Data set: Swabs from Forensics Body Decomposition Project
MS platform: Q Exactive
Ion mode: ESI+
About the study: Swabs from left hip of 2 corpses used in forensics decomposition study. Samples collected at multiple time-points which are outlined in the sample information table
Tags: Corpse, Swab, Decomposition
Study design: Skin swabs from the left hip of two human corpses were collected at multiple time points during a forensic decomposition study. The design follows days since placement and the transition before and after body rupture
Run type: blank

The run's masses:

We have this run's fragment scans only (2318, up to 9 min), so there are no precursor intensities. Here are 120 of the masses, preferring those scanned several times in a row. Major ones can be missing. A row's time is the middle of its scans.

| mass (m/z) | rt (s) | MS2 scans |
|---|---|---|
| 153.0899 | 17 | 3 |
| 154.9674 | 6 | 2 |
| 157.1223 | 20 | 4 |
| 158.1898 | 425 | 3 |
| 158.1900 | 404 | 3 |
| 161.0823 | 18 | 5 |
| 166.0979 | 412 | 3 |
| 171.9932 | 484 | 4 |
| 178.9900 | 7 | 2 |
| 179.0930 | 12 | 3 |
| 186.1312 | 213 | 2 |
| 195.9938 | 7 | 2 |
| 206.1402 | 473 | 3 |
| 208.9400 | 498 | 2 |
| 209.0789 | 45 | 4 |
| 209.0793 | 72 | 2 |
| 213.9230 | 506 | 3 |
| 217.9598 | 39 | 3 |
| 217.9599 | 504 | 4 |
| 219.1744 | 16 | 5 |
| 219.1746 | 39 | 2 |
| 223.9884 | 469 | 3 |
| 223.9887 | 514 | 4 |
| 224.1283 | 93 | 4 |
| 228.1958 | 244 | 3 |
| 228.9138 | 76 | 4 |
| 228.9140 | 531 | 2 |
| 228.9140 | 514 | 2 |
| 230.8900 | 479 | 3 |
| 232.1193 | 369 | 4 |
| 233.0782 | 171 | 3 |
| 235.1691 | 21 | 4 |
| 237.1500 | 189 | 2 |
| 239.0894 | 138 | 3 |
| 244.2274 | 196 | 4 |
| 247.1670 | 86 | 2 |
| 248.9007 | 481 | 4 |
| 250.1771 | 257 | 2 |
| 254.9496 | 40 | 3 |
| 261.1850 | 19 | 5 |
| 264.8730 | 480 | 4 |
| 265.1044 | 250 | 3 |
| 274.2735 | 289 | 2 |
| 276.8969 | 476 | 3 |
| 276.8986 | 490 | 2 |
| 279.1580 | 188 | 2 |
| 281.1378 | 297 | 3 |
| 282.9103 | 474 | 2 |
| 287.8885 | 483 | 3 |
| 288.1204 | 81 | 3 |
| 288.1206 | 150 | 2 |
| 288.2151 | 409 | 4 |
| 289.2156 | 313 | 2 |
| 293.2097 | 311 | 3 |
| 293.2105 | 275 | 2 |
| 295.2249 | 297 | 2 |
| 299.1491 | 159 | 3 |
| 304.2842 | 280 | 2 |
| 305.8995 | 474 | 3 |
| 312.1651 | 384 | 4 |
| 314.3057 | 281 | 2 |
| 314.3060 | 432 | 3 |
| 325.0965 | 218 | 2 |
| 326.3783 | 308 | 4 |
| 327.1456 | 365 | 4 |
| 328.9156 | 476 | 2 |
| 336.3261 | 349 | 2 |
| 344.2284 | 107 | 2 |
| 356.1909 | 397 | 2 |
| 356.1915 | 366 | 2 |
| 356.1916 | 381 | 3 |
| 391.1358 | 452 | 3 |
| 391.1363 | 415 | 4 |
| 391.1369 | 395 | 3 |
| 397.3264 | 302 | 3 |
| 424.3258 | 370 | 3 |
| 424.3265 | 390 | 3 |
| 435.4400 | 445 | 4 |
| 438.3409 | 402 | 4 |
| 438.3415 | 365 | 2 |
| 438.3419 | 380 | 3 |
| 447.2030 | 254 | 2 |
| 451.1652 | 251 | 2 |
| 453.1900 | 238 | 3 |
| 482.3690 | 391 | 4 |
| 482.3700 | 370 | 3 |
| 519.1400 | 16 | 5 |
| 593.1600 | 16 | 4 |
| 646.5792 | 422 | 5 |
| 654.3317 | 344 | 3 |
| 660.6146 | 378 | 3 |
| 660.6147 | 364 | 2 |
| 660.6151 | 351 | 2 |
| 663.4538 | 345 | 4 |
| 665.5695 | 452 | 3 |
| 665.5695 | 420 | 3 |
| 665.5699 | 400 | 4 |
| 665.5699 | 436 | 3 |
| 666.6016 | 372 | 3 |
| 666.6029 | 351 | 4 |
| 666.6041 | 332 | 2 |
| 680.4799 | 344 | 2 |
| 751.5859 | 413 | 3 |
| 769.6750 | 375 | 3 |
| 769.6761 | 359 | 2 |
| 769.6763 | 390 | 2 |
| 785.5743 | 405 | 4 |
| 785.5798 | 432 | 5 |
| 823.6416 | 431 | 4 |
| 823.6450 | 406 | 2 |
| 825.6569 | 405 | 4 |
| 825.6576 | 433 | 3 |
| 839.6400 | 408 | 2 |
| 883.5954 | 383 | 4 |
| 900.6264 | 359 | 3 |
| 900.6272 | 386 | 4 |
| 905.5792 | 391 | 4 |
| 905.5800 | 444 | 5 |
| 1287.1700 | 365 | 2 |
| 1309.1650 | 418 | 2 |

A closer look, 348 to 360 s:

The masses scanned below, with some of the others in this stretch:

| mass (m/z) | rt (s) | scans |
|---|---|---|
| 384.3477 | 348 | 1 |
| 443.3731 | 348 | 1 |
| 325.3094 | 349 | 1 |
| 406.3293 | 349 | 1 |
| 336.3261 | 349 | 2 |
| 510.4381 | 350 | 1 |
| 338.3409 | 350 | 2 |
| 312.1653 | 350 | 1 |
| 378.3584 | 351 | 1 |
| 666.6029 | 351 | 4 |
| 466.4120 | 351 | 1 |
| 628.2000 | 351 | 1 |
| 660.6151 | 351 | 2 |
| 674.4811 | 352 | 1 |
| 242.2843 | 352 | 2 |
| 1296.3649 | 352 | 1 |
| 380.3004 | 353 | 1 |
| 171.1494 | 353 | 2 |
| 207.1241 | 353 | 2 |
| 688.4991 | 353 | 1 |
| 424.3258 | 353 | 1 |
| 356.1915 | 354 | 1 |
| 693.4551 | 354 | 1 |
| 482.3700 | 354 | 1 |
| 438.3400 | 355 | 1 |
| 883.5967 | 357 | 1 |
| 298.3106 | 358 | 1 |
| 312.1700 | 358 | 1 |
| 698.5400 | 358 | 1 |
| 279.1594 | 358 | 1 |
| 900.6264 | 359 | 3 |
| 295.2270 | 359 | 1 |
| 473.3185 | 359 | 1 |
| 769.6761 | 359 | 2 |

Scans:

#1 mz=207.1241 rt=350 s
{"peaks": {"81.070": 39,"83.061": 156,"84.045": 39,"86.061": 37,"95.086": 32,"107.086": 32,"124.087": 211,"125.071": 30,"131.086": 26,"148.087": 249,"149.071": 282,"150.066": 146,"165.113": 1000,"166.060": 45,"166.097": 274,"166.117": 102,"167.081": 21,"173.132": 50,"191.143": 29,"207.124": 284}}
Composition C10H15N4O+; not identified further. (p = 1.00)

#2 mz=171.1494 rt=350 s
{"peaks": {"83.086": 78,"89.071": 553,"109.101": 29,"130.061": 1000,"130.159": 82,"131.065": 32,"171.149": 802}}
Ion C9H19N2O+, likely [M+H]+ of C9H18N2O; structure open.

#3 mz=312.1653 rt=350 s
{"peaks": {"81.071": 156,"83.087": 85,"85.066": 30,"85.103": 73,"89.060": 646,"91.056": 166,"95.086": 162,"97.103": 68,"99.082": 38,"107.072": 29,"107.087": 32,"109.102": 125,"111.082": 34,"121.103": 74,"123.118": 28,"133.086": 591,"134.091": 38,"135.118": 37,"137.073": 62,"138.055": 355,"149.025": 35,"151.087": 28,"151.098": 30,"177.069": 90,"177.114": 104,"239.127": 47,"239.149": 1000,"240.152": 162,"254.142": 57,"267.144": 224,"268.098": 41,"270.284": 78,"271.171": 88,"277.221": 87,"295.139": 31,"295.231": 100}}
Losses from the precursor: CH3NO to 267.144. Tentative composition C12H26NO8+. The call may need more than this one scan. (p = 0.72)

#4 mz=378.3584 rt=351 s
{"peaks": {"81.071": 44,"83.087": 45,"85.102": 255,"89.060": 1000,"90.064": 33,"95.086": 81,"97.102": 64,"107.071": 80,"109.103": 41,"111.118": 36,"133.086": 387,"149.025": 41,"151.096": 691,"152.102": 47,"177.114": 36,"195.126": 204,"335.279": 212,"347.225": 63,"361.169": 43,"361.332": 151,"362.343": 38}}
Losses from the precursor: NH3 to 361.332. Tentatively 2-[2-(2-pentadecoxyethoxy)ethoxy]ethanol, CCCCCCCCCCCCCCCOCCOCCOCCO or a related isomer (C21H44O4, [M+NH4]+). (p = 0.63)

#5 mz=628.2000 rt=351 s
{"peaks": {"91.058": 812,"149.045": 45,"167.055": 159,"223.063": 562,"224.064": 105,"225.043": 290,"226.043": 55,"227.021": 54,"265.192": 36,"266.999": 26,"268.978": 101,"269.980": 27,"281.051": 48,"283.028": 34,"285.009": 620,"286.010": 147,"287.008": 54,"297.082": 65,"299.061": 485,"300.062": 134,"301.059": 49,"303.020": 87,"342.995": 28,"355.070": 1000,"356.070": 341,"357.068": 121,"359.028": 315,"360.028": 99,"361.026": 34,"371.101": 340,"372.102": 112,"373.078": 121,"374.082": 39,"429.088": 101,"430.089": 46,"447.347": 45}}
Reads as siloxane background ion. (p = 0.95)

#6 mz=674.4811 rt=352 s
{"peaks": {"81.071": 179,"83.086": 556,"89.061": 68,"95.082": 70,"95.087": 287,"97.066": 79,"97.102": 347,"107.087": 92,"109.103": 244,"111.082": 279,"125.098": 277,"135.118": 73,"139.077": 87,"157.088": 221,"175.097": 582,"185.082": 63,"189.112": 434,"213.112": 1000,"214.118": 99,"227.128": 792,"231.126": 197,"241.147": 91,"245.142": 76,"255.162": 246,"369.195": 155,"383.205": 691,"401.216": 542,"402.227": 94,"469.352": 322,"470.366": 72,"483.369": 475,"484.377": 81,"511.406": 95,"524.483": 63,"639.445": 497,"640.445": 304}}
Composition C36H68NO10+; not identified further. (p = 0.99)

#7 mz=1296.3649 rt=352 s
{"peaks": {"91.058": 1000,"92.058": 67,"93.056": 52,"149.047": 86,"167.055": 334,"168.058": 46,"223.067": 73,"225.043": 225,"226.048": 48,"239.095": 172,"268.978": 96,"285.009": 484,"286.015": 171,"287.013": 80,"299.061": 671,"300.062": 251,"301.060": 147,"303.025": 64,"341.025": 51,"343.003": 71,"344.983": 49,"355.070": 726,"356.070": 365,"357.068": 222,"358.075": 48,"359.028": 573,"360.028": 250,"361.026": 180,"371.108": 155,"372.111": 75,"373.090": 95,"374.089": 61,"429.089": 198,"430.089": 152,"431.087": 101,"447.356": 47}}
Reads as siloxane background ion. (p = 0.95)

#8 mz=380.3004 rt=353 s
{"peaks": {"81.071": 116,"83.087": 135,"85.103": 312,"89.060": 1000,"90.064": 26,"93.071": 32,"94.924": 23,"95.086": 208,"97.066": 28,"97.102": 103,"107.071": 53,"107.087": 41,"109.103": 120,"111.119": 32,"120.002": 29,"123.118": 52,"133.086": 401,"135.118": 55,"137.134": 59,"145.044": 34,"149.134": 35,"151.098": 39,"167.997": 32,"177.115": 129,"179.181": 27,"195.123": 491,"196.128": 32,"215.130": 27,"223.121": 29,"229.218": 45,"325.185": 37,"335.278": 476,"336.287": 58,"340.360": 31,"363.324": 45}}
Ion C19H42NO6+, likely [M+NH4]+ of C19H38O6; structure open. (p = 0.94)

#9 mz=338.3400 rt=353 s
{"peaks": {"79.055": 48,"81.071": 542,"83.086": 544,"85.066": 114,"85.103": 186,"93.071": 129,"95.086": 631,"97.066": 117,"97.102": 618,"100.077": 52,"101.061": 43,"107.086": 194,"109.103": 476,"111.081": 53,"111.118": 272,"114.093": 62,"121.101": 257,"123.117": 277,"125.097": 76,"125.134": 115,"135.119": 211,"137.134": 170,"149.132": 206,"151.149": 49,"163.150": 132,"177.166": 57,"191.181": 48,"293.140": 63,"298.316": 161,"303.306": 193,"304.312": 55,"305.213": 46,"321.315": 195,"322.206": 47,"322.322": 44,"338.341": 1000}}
Composition C22H44NO+; not identified further. (p = 1.00)

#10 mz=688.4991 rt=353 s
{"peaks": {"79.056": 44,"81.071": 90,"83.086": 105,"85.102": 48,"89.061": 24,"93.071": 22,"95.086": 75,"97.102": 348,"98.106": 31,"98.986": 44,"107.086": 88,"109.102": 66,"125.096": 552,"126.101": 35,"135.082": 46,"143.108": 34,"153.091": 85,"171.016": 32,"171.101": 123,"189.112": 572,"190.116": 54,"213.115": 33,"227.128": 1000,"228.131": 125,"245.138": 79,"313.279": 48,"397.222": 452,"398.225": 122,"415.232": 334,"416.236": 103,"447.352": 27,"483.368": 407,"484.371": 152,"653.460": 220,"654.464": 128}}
Tentative composition C37H70NO10+.

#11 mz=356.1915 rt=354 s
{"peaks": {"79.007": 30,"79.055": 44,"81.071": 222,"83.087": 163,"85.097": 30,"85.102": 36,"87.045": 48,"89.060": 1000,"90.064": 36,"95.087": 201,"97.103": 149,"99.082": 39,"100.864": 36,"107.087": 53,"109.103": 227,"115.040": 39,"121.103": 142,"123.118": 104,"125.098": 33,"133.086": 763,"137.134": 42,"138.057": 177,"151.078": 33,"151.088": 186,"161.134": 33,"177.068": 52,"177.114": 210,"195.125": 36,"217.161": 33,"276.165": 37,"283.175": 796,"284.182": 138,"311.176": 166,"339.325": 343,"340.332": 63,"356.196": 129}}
Tentative composition C14H30NO9+. The call may need more than this one scan. (p = 0.69)

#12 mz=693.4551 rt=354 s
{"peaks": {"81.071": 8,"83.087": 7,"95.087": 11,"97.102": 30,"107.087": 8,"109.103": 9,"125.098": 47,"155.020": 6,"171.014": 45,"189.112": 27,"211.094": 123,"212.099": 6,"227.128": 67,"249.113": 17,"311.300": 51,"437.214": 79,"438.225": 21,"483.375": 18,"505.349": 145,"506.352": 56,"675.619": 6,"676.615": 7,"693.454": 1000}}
Tentative composition C37H66NaO10+.

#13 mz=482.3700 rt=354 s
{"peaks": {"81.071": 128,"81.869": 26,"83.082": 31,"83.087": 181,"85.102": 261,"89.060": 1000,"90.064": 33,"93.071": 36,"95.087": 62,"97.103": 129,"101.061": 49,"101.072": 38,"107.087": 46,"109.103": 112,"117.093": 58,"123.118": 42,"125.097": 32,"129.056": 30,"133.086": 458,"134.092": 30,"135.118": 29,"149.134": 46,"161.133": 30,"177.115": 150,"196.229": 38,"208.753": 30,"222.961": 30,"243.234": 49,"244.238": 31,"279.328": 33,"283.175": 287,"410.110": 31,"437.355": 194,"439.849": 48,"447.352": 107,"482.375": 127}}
Ion C24H52NO8+, likely [M+NH4]+ of C24H48O8; structure open. (p = 0.72).
Structure candidates for C24H48O8 [M+NH4]+, most likely first: 0.35 CCCCCCCCCCCC(=O)OCCOCCOCCOCCOCCOCCO; 0.65 something else

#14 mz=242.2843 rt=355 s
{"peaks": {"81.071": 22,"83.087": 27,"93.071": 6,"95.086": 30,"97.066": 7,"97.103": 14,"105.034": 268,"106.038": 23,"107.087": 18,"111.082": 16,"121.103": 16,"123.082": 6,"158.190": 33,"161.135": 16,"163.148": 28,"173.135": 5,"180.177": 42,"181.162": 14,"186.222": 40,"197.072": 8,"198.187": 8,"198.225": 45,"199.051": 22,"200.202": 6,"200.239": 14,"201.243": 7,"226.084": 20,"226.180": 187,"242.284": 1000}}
Losses from the precursor: C4H8 to 186.222. Tentative composition C16H36N+. The call may need more than this one scan.

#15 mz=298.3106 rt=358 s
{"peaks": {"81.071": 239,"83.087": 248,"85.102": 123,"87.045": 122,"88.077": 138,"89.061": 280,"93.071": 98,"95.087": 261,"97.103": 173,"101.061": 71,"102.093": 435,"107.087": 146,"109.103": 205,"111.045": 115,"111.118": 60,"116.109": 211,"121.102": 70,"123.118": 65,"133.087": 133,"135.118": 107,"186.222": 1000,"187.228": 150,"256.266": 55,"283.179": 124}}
Small ions: 111.118 C8H15+, 93.071 C7H9+, 87.045 C4H7O2+, 85.102 C6H13+, 81.071 C6H9+.

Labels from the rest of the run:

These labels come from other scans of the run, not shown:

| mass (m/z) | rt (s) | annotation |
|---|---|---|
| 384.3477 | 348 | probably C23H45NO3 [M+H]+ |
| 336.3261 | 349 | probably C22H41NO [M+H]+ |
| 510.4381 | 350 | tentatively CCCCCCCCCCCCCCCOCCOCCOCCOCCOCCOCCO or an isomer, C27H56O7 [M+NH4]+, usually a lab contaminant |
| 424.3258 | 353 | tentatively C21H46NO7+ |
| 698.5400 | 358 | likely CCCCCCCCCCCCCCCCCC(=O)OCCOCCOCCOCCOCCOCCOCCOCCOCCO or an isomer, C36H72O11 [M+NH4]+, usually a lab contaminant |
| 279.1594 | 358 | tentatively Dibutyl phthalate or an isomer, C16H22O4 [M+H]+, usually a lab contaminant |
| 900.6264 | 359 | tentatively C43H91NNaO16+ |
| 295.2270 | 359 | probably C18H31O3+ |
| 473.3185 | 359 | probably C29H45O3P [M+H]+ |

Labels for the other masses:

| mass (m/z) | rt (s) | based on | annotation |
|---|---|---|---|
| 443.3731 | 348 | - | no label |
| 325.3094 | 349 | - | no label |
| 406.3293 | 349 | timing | probably [M+Na]+ of the molecule that gives 384.3477 (C23H45NO3) |
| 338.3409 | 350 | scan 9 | C22H44NO+ |
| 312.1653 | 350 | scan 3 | tentatively C12H26NO8+ |
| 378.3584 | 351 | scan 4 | tentatively 2-[2-(2-pentadecoxyethoxy)ethoxy]ethanol or an isomer, C21H44O4 [M+NH4]+, usually a lab contaminant |
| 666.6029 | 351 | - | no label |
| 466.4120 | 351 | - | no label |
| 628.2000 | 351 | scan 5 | probably a siloxane background ion |
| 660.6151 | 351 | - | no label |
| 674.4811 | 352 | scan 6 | C36H68NO10+ |
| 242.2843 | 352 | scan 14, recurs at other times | tentatively C16H36N+ (perhaps background, or a peak's tail) |
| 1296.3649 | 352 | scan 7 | probably a siloxane background ion |
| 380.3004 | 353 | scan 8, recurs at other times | probably C19H38O6 [M+NH4]+ (perhaps background, or a peak's tail) |
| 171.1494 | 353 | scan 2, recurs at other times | probably C9H18N2O [M+H]+ (perhaps background, or a peak's tail) |
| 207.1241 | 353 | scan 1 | C10H15N4O+ |
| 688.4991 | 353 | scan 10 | tentatively C37H70NO10+ |
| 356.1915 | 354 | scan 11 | tentatively C14H30NO9+ |
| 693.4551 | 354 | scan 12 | tentatively C37H66NaO10+ |
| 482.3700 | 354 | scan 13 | probably C24H48O8 [M+NH4]+ |
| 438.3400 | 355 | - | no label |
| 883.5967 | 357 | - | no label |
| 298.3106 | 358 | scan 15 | no label |
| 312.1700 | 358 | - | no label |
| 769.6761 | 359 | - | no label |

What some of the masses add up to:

- At 348 s, 2 masses probably come from one molecule, C23H45NO3: 384.3477 [M+H]+ and 406.3293 [M+Na]+.